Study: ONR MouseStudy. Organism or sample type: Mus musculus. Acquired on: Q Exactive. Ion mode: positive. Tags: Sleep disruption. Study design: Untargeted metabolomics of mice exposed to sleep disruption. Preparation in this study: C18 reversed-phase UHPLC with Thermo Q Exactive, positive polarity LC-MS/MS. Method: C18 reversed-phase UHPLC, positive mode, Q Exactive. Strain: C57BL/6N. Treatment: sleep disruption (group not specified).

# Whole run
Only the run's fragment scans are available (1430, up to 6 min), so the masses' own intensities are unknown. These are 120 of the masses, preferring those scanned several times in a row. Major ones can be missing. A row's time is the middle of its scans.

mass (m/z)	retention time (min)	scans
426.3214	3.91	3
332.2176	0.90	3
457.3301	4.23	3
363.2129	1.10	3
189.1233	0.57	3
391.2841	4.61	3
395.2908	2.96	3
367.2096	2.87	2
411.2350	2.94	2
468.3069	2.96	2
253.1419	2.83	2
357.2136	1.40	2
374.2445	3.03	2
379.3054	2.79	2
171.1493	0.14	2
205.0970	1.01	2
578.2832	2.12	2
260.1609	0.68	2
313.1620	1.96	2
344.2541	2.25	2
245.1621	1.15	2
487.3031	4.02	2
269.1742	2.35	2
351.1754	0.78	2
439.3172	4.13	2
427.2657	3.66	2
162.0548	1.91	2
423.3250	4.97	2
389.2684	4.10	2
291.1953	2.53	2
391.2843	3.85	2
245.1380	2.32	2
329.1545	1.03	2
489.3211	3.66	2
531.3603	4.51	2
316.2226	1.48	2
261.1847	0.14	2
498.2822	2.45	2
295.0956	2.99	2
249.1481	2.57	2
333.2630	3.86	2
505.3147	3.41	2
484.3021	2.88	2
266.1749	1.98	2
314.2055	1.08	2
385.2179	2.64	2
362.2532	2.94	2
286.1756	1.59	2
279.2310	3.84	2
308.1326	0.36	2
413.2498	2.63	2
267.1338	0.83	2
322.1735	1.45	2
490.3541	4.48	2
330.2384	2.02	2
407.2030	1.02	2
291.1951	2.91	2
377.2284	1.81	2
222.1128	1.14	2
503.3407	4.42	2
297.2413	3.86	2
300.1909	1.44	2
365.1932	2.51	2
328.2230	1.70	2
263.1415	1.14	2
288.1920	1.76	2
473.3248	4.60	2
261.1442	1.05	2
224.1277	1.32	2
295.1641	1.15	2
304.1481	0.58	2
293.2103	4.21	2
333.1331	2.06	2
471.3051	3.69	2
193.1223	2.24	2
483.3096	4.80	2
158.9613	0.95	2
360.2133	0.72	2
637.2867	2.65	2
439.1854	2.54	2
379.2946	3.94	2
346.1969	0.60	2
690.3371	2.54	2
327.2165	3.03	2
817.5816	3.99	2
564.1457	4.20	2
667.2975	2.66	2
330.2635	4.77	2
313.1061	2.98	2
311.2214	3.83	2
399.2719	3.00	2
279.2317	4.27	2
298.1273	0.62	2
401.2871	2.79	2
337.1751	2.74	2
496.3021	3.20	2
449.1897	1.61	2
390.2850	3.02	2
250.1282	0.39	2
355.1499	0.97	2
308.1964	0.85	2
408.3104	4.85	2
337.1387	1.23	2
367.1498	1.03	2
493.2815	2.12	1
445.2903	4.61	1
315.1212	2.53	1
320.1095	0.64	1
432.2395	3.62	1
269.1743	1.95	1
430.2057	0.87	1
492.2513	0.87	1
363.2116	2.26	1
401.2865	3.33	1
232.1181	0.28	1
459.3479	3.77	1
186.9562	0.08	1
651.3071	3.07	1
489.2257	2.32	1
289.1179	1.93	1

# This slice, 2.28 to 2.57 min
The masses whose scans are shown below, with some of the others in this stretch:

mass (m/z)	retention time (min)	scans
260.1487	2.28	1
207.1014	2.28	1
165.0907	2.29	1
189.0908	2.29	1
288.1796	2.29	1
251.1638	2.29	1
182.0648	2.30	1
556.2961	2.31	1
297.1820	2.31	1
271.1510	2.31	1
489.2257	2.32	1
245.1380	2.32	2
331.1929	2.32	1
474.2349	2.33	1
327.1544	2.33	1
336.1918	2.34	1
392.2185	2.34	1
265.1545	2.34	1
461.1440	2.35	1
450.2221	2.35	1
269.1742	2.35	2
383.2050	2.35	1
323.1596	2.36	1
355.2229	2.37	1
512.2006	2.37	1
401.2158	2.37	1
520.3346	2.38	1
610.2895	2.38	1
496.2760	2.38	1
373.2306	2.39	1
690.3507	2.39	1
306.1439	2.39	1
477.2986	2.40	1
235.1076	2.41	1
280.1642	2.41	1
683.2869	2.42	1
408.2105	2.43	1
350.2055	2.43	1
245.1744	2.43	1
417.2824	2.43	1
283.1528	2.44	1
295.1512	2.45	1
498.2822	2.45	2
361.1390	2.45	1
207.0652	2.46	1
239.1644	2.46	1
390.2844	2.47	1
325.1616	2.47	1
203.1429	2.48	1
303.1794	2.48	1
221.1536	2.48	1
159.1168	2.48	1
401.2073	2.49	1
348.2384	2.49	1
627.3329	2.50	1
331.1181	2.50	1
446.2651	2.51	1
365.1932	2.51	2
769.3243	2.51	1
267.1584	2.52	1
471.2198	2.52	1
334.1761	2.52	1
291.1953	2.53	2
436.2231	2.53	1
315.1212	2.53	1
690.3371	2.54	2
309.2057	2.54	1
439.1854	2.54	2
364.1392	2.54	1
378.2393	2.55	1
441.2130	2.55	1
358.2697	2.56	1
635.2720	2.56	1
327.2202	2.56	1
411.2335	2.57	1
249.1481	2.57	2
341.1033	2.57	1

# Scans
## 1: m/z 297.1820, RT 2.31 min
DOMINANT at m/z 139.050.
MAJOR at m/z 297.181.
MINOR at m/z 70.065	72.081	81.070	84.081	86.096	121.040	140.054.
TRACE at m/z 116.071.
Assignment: Fragments with one fitting formula: 139.050 C6H7N2O2+, 86.096 C5H12N+, 84.081 C5H10N+, 81.070 C6H9+, 72.081 C4H10N+, 70.065 C4H8N+. Candidate ion formulas, none certain: C15H25N2O4+ 0.48. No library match.

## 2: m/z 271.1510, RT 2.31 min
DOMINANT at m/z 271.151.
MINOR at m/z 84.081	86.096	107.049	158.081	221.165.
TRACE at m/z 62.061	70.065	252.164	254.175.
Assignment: Fragments with one fitting formula: 86.096 C5H12N+, 70.065 C4H8N+, 62.061 C2H8NO+. Commonly read as 86.096 (leucine or isoleucine immonium), 70.065 (proline immonium), though other structures fit. No formula scored well. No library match.

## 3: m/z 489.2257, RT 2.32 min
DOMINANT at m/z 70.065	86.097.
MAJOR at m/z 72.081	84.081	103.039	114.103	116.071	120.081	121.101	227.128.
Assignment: Fragments with one fitting formula: 120.081 C8H10N+, 116.071 C5H10NO2+, 103.039 C4H7O3+, 86.097 C5H12N+, 84.081 C5H10N+, 72.081 C4H10N+, 70.065 C4H8N+. Commonly read as 120.081 (phenylalanine immonium), 86.097 (leucine or isoleucine immonium), 84.081 (lysine or pipecolate immonium), though other structures fit. No formula scored well. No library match.

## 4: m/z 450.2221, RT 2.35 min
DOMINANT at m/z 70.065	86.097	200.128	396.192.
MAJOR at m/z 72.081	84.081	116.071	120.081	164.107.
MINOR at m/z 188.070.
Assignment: Mass differences fit 3 H2O to 396.192. Fragments with one fitting formula: 164.107 C10H14NO+, 120.081 C8H10N+, 116.071 C5H10NO2+, 86.097 C5H12N+, 84.081 C5H10N+, 72.081 C4H10N+, 70.065 C4H8N+. Commonly read as 120.081 (phenylalanine immonium), 86.097 (leucine or isoleucine immonium), 84.081 (lysine or pipecolate immonium), though other structures fit. Candidate ion formulas, none certain: C22H32N3O7+ 0.17. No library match.

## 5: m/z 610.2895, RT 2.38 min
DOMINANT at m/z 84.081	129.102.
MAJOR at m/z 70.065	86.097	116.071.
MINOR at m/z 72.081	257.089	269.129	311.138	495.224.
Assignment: Likely formula C31H39N5O8 ([M+H]+, ion C31H40N5O8+). Likely class: Carboxylic acids and derivatives.
Peaks: 70.065 C4H8N+; 72.081 C4H10N+; 84.081 C5H10N+; 86.097 C5H12N+; 116.071 C5H10NO2+; 129.102 C6H13N2O+; 269.129 C16H17N2O2+; 311.138 C18H19N2O3+; 495.224 C26H31N4O6+ (C5H9NO2 lost)

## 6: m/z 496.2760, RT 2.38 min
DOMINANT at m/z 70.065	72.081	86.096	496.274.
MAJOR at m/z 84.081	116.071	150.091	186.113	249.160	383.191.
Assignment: Fragments with one fitting formula: 116.071 C5H10NO2+, 86.096 C5H12N+, 84.081 C5H10N+, 72.081 C4H10N+, 70.065 C4H8N+. Commonly read as 86.096 (leucine or isoleucine immonium), 84.081 (lysine or pipecolate immonium), 70.065 (proline immonium), though other structures fit. No formula scored well. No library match.

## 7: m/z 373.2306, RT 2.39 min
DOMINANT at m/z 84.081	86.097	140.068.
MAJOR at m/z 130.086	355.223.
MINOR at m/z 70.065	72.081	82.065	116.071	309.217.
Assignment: Likely formula C18H32N2O6 ([M+H]+, ion C18H33N2O6+).
Peaks: 70.065 C4H8N+; 72.081 C4H10N+; 82.065 C5H8N+; 84.081 C5H10N+; 86.097 C5H12N+; 116.071 C5H10NO2+; 130.086 C6H12NO2+; 309.217 C17H29N2O3+ (CH2O2 + H2O lost); 355.223 C18H31N2O5+ (H2O lost)

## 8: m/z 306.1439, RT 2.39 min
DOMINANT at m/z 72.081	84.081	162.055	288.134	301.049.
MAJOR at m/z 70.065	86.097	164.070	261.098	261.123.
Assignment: Mass differences fit H2O to 288.134, CH3NO to 261.123. Candidate ion formulas, none certain: C15H20N3O4+ 0.88. If right, neutral C15H19N3O4, [M+H]+. Assuming C15H20N3O4+: fragments: 288.134 C15H18N3O3+, 261.123 C14H17N2O3+, 164.070 C9H10NO2+, 162.055 C9H8NO2+, 86.097 C5H12N+, 84.081 C5H10N+, 72.081 C4H10N+, 70.065 C4H8N+. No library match.

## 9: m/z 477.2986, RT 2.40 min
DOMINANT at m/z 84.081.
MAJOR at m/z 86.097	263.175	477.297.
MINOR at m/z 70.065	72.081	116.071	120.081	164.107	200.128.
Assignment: Fragments with one fitting formula: 120.081 C8H10N+, 116.071 C5H10NO2+, 86.097 C5H12N+, 84.081 C5H10N+, 72.081 C4H10N+, 70.065 C4H8N+. Commonly read as 120.081 (phenylalanine immonium), 86.097 (leucine or isoleucine immonium), 84.081 (lysine or pipecolate immonium), though other structures fit. No formula scored well. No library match.

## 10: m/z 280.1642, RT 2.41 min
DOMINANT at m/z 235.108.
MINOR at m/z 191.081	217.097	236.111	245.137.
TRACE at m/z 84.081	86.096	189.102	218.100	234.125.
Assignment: Best ion formula, uncertain: C14H22N3O3+.
Peaks: 191.081 C10H11N2O2+ (C4H11NO lost); 217.097 C12H13N2O2+; 235.108 C12H15N2O3+ (C2H7N lost)

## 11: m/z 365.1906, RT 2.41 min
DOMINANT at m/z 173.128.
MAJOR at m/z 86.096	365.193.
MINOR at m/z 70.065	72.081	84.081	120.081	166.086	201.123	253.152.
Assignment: Fragments with one fitting formula: 120.081 C8H10N+, 86.096 C5H12N+, 84.081 C5H10N+, 72.081 C4H10N+, 70.065 C4H8N+. Commonly read as 120.081 (phenylalanine immonium), 86.096 (leucine or isoleucine immonium), though other structures fit. Candidate ion formulas, none certain: C15H29N2O8+ 0.50. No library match.

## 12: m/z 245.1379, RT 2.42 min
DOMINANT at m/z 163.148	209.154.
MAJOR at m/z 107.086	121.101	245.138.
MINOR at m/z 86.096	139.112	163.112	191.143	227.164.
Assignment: Fragments with one fitting formula: 107.086 C8H11+, 86.096 C5H12N+. Commonly read as 86.096 (leucine or isoleucine immonium), though other structures fit. No formula scored well. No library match.

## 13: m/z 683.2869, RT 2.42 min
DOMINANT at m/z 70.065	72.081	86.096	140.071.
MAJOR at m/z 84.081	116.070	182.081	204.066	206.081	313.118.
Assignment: Fragments with one fitting formula: 140.071 C7H10NO2+, 116.070 C5H10NO2+, 86.096 C5H12N+, 84.081 C5H10N+, 72.081 C4H10N+, 70.065 C4H8N+. Commonly read as 86.096 (leucine or isoleucine immonium), 84.081 (lysine or pipecolate immonium), 70.065 (proline immonium), though other structures fit. No formula scored well. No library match.

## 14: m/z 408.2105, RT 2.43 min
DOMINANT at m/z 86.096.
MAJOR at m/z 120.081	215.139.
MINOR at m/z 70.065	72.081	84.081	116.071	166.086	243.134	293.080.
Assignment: Tentatively Ile-Glu-Phe, CCC(C)C(N)C(=O)NC(CCC(=O)O)C(=O)NC(Cc1ccccc1)C(=O)O or a related isomer (C20H29N3O6, [M+H]+).
Peaks: 70.065 C4H8N+; 72.081 C4H10N+; 84.081 C5H10N+; 86.096 C5H12N+; 116.071 C5H10NO2+; 120.081 C8H10N+; 166.086 C9H12NO2+; 215.139 C10H19N2O3+ (C10H11NO3 lost); 243.134 C11H19N2O4+ (C9H11NO2 lost)
Possible structures for C20H29N3O6 [M+H]+ (probability): Ile-Glu-Phe, CCC(C)C(N)C(=O)NC(CCC(=O)O)C(=O)NC(Cc1ccccc1)C(=O)O: 0.34; Leu-Glu-Phe, CC(C)CC(N)C(=O)NC(CCC(=O)O)C(=O)NC(Cc1ccccc1)C(=O)O: 0.09; Glu-Ile-Phe, CCC(C)C(NC(=O)C(N)CCC(=O)O)C(=O)NC(Cc1ccccc1)C(=O)O: 0.04; other: 0.53

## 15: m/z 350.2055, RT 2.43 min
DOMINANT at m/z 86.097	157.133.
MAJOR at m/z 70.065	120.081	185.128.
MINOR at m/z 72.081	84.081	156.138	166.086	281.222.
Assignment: Likely formula C18H27N3O4 ([M+H]+, ion C18H28N3O4+).
Peaks: 70.065 C4H8N+; 72.081 C4H10N+; 84.081 C5H10N+; 86.097 C5H12N+; 120.081 C8H10N+; 156.138 C9H18NO+ (C9H10N2O3 lost); 157.133 C8H17N2O+ (C10H11NO3 lost); 166.086 C9H12NO2+ (C9H16N2O2 lost); 185.128 C9H17N2O2+ (C9H11NO2 lost)
Possible structures for C18H27N3O4 [M+H]+ (probability): Ala-Ile-Phe, CCC(C)C(NC(=O)C(C)N)C(=O)NC(Cc1ccccc1)C(=O)O: 0.08; Leu-Ala-Phe, CC(C)CC(N)C(=O)NC(C)C(=O)NC(Cc1ccccc1)C(=O)O: 0.05; other: 0.87

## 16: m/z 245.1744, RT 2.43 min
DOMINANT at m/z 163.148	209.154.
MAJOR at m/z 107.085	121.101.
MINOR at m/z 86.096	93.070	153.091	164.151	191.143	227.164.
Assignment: Mass differences fit H2O to 227.164, 2 H2O to 209.154, 3 H2O to 191.143. Fragments with one fitting formula: 86.096 C5H12N+. No formula scored well. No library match.

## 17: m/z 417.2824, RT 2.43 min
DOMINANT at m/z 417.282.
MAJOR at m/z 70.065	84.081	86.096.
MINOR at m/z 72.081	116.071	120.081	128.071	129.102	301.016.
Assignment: Fragments with one fitting formula: 129.102 C6H13N2O+, 120.081 C8H10N+, 116.071 C5H10NO2+, 86.096 C5H12N+, 84.081 C5H10N+, 72.081 C4H10N+, 70.065 C4H8N+. Commonly read as 120.081 (phenylalanine immonium), 86.096 (leucine or isoleucine immonium), 84.081 (lysine or pipecolate immonium), though other structures fit. Candidate ion formulas, none certain: C18H37N6O5+ 0.18. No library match.

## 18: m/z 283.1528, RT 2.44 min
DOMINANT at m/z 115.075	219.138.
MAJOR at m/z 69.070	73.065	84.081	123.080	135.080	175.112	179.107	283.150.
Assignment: Mass differences fit CH2O2 + H2O to 219.138. Fragments with one fitting formula: 84.081 C5H10N+, 73.065 C4H9O+, 69.070 C5H9+. Commonly read as 84.081 (lysine or pipecolate immonium), though other structures fit. No formula scored well. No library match.

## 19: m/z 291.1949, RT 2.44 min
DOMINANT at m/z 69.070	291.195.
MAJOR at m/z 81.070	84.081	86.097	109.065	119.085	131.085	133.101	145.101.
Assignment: Fragments with one fitting formula: 145.101 C11H13+, 133.101 C10H13+, 131.085 C10H11+, 119.085 C9H11+, 86.097 C5H12N+, 84.081 C5H10N+, 81.070 C6H9+, 69.070 C5H9+. Commonly read as 86.097 (leucine or isoleucine immonium), 84.081 (lysine or pipecolate immonium), though other structures fit. No formula scored well. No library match.

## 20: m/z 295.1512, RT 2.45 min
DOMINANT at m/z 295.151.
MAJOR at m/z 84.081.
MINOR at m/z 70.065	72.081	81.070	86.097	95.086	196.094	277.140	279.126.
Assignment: Mass differences fit H2O to 277.140. Fragments with one fitting formula: 95.086 C7H11+, 86.097 C5H12N+, 84.081 C5H10N+, 81.070 C6H9+, 72.081 C4H10N+, 70.065 C4H8N+. Commonly read as 86.097 (leucine or isoleucine immonium), 84.081 (lysine or pipecolate immonium), 70.065 (proline immonium), though other structures fit. Candidate ion formulas, none certain: C11H23N2O7+ 0.49. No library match.

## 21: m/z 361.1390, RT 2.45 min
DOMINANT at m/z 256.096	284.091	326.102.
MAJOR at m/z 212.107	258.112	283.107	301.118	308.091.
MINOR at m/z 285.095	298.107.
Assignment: Best ion formula, uncertain: C18H21N2O6+. The call may need more than this one scan.
Peaks: 212.107 C14H14NO+ (C4H7NO5 lost); 256.096 C15H14NO3+ (C3H7NO3 lost); 258.112 C15H16NO3+ (C3H5NO3 lost); 283.107 C16H15N2O3+ (C2H6O3 lost); 284.091 C16H14NO4+ (C2H7NO2 lost); 298.107 C17H16NO4+ (CH5NO2 lost); 301.118 C16H17N2O4+ (C2H4O2 lost); 308.091 C18H14NO4+ (2 H2O + NH3 lost); 326.102 C18H16NO5+ (H2O + NH3 lost)

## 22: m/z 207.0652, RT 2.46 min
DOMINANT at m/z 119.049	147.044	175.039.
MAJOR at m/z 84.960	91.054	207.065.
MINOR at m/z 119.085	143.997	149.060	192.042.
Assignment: [M+H-H2O]+ of C11H12O5, probably Sinapic acid, COc1cc(C=CC(=O)O)cc(OC)c1O. Likely class: Cinnamic acids and derivatives.
Peaks: 91.054 C7H7+ benzyl/tropylium; 119.049 C8H7O+ (C3H4O3 lost); 119.085 C9H11+ (C2O4 lost); 147.044 C9H7O2+ coumaroyl acylium; 149.060 C9H9O2+ (C2H2O2 lost); 175.039 C10H7O3+ (CH4O lost); 192.042 C10H8O4+•; 207.065 precursor
Possible structures for C11H12O5 [M+H-H2O]+ (probability): Sinapic acid, COc1cc(C=CC(=O)O)cc(OC)c1O: 0.80; other: 0.20

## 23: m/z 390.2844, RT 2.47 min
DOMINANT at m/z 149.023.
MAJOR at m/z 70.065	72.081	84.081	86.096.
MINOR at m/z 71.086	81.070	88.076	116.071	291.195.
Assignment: Best ion formula, uncertain: C20H40NO6+. A better scan would help confirm this.
Peaks: 71.086 C5H11+; 81.070 C6H9+; 149.023 C8H5O3+; 291.195 C18H27O3+

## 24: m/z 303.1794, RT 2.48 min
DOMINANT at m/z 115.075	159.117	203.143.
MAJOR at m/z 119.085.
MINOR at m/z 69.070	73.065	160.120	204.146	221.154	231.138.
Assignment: Likely formula C15H26O6 ([M+H]+, ion C15H27O6+).
Peaks: 69.070 C5H9+; 73.065 C4H9O+; 115.075 C6H11O2+ (C9H16O4 lost); 119.085 C9H11+; 159.117 C12H15+; 203.143 C14H19O+; 221.154 C14H21O2+; 231.138 C15H19O2+

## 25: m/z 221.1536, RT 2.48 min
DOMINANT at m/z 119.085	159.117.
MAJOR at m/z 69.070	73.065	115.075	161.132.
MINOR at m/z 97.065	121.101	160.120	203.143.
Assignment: Likely formula C14H20O2 ([M+H]+, ion C14H21O2+).
Peaks: 69.070 C5H9+ (C9H12O2 lost); 73.065 C4H9O+ (C10H12O lost); 97.065 C6H9O+ (C8H12O lost); 115.075 C6H11O2+ (C8H10 lost); 119.085 C9H11+ (C5H10O2 lost); 159.117 C12H15+ (C2H6O2 lost); 161.132 C12H17+ (C2H4O2 lost); 203.143 C14H19O+ (H2O lost)

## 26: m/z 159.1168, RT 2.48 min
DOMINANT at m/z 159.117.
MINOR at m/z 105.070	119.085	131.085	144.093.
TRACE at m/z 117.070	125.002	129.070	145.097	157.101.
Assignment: The ion is C12H15+.
Peaks: 105.070 C8H9+ (C4H6 lost); 117.070 C9H9+ (C3H6 lost); 119.085 C9H11+ (C3H4 lost); 129.070 C10H9+ (C2H6 lost); 131.085 C10H11+ (C2H4 lost); 144.093 C11H12+•; 159.117 precursor

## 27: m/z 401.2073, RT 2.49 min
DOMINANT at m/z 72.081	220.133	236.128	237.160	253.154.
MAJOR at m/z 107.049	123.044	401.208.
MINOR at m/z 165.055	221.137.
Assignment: Likely formula C22H28N2O5 ([M+H]+, ion C22H29N2O5+).
Peaks: 72.081 C4H10N+; 107.049 C7H7O+; 123.044 C7H7O2+; 165.055 C9H9O3+; 220.133 C13H18NO2+ (C9H11NO3 lost); 236.128 C13H18NO3+ (C9H11NO2 lost); 237.160 C13H21N2O2+ (C9H8O3 lost); 253.154 C13H21N2O3+ (C9H8O2 lost); 401.208 precursor
Possible structures for C22H28N2O5 [M+H]+ (probability): O=C(CCc1ccc(O)cc1)NCCCCNC(=O)CCc1ccc(O)c(O)c1 (in silico): 0.21; other: 0.79

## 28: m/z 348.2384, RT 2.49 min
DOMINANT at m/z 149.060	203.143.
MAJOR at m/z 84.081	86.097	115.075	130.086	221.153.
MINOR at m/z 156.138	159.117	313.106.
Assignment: Fragments with one fitting formula: 86.097 C5H12N+, 84.081 C5H10N+. Commonly read as 86.097 (leucine or isoleucine immonium), 84.081 (lysine or pipecolate immonium), though other structures fit. Candidate ion formulas, none certain: C17H34NO6+ 0.47. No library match.

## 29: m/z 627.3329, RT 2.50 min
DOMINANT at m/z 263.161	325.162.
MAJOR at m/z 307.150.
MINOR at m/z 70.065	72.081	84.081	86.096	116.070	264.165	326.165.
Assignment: Comes out with scan 24, and together they fit one molecule, C15H26O6, as [M+H]+ there and [2M+Na]+ here. From this scan alone: Best ion formula, uncertain: C28H47N6O10+. This ion alone may not settle the call.
Peaks: 70.065 C4H8N+; 72.081 C4H10N+; 84.081 C5H10N+; 86.096 C5H12N+; 116.070 C5H10NO2+

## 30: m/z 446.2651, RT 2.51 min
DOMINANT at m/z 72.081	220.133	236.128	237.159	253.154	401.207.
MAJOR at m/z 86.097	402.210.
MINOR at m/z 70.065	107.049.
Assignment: Best ion formula, uncertain: C24H36N3O5+. A better scan would help confirm this.
Peaks: 70.065 C4H8N+; 72.081 C4H10N+; 86.097 C5H12N+; 107.049 C7H7O+; 220.133 C13H18NO2+; 236.128 C13H18NO3+; 237.159 C13H21N2O2+; 253.154 C13H21N2O3+ (C11H15NO2 lost); 401.207 C22H29N2O5+ (C2H7N lost)

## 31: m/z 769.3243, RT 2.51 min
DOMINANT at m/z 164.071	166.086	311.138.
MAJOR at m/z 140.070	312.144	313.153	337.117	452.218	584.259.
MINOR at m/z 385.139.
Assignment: No formula scored well. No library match.

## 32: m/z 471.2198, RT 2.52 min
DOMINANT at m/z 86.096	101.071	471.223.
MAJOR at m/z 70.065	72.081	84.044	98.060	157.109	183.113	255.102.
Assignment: Fragments with one fitting formula: 101.071 C4H9N2O+, 86.096 C5H12N+, 84.044 C4H6NO+, 72.081 C4H10N+, 70.065 C4H8N+. Commonly read as 86.096 (leucine or isoleucine immonium), 84.044 (glutamate or glutamine fragment), 70.065 (proline immonium), though other structures fit. No formula scored well. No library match.

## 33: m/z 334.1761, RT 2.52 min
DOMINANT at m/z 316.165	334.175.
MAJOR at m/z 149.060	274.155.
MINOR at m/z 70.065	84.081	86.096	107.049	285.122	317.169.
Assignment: Likely formula C17H23N3O4 ([M+H]+, ion C17H24N3O4+).
Peaks: 70.065 C4H8N+; 84.081 C5H10N+; 86.096 C5H12N+; 107.049 C7H7O+; 149.060 C9H9O2+ (C8H15N3O2 lost); 274.155 C15H20N3O2+ (C2H4O2 lost); 285.122 C16H17N2O3+; 316.165 C17H22N3O3+ (H2O lost); 334.175 precursor

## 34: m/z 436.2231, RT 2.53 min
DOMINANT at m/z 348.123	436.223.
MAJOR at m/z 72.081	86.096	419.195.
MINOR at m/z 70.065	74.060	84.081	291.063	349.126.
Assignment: Likely formula C25H29N3O4 ([M+H]+, ion C25H30N3O4+).
Peaks: 70.065 C4H8N+; 72.081 C4H10N+; 74.060 C3H8NO+; 84.081 C5H10N+; 86.096 C5H12N+; 291.063 C16H9N3O3+•; 348.123 C21H18NO4+ (C4H12N2 lost); 419.195 C25H27N2O4+ (NH3 lost); 436.223 precursor
Possible structures for C25H29N3O4 [M+H]+ (probability): Cadabicine, O=C1C=Cc2ccc(O)c(c2)Oc2ccc(cc2)C=CC(=O)NCCCNCCCCN1: 0.22; O=C1C=Cc2ccc(cc2)Oc2cc(ccc2O)C=CC(=O)NCCCNCCCCN1 (in silico): 0.06; other: 0.72

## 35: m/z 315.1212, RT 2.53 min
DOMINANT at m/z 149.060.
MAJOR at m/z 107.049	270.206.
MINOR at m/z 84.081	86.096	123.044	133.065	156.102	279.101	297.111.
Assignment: Mass differences fit H2O to 297.111, 2 H2O to 279.101. Fragments with one fitting formula: 86.096 C5H12N+, 84.081 C5H10N+. Commonly read as 84.081 (lysine or pipecolate immonium), though other structures fit. No formula scored well. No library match.

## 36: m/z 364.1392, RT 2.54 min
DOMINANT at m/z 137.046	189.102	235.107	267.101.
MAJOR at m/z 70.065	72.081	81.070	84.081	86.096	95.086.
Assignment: Best ion formula, uncertain: C18H22NO7+. This ion alone may not settle the call.
Peaks: 70.065 C4H8N+; 72.081 C4H10N+; 81.070 C6H9+; 84.081 C5H10N+; 86.096 C5H12N+; 95.086 C7H11+; 267.101 C17H15O3+

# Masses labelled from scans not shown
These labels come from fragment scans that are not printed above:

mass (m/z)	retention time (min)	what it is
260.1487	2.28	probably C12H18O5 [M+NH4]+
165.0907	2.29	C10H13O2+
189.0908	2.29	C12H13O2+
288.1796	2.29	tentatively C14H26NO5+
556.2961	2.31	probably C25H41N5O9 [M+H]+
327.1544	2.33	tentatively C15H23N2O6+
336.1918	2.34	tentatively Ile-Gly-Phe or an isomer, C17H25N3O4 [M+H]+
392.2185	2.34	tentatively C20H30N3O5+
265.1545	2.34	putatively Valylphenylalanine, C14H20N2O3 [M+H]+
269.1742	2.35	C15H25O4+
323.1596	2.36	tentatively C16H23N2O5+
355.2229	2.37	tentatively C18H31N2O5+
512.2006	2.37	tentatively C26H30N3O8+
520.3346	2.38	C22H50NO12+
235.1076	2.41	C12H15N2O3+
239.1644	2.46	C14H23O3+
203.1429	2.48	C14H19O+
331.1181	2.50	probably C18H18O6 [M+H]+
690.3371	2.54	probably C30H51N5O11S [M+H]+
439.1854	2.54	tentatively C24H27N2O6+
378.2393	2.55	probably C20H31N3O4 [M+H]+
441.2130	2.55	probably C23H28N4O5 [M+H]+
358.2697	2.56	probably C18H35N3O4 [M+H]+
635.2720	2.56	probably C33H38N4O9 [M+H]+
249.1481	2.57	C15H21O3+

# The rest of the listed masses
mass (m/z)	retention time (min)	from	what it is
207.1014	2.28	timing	probably [M+H-2H2O]+ of the molecule that gives 260.1487 (C12H18O5)
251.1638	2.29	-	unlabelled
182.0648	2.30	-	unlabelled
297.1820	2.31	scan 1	unlabelled
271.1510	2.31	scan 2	unlabelled
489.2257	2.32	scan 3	unlabelled
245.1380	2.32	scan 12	unlabelled
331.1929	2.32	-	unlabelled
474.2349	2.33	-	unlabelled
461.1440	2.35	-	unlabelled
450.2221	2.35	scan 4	unlabelled
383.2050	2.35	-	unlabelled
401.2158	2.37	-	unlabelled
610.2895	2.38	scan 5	probably C31H39N5O8 [M+H]+
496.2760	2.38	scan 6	unlabelled
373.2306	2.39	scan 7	probably C18H32N2O6 [M+H]+
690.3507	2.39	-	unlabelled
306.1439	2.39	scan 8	unlabelled
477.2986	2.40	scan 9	unlabelled
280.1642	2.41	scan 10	tentatively C14H22N3O3+
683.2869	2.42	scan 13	unlabelled
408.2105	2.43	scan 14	tentatively Ile-Glu-Phe or an isomer, C20H29N3O6 [M+H]+
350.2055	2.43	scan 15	probably C18H27N3O4 [M+H]+
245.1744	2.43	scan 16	unlabelled
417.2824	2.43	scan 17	unlabelled
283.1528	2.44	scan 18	unlabelled
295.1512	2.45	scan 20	unlabelled
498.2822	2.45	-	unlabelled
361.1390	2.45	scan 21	tentatively C18H21N2O6+
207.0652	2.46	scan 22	likely Sinapic acid, C11H12O5 [M+H-H2O]+
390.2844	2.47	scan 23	tentatively C20H40NO6+
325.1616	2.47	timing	probably [M+Na]+ of the molecule that gives 303.1794 (C15H26O6)
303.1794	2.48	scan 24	probably C15H26O6 [M+H]+
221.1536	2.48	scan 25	probably C14H20O2 [M+H]+
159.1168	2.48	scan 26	C12H15+
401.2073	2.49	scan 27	probably C22H28N2O5 [M+H]+
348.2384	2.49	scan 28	unlabelled
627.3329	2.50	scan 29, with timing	tentatively C28H47N6O10+, though it may just be [2M+Na]+ of the molecule that gives 303.1794 (C15H26O6)
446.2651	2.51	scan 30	tentatively C24H36N3O5+
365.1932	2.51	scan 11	unlabelled
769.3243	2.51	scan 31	unlabelled
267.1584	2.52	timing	probably [M+H-2H2O]+ of the molecule that gives 303.1794 (C15H26O6)
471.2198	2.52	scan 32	unlabelled
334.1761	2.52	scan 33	probably C17H23N3O4 [M+H]+
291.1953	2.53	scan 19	unlabelled
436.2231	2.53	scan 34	probably C25H29N3O4 [M+H]+
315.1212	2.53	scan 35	unlabelled
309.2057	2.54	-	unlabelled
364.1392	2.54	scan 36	tentatively C18H22NO7+
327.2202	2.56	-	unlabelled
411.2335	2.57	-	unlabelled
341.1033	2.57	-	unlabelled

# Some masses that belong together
- At 2.28 min, 2 masses probably come from one molecule, C12H18O5: 260.1487 [M+NH4]+ and 207.1014 [M+H-2H2O]+.
- At 2.48 min, 3 masses probably come from one molecule, C15H26O6: 303.1794 [M+H]+, 325.1616 [M+Na]+ and 267.1584 [M+H-2H2O]+.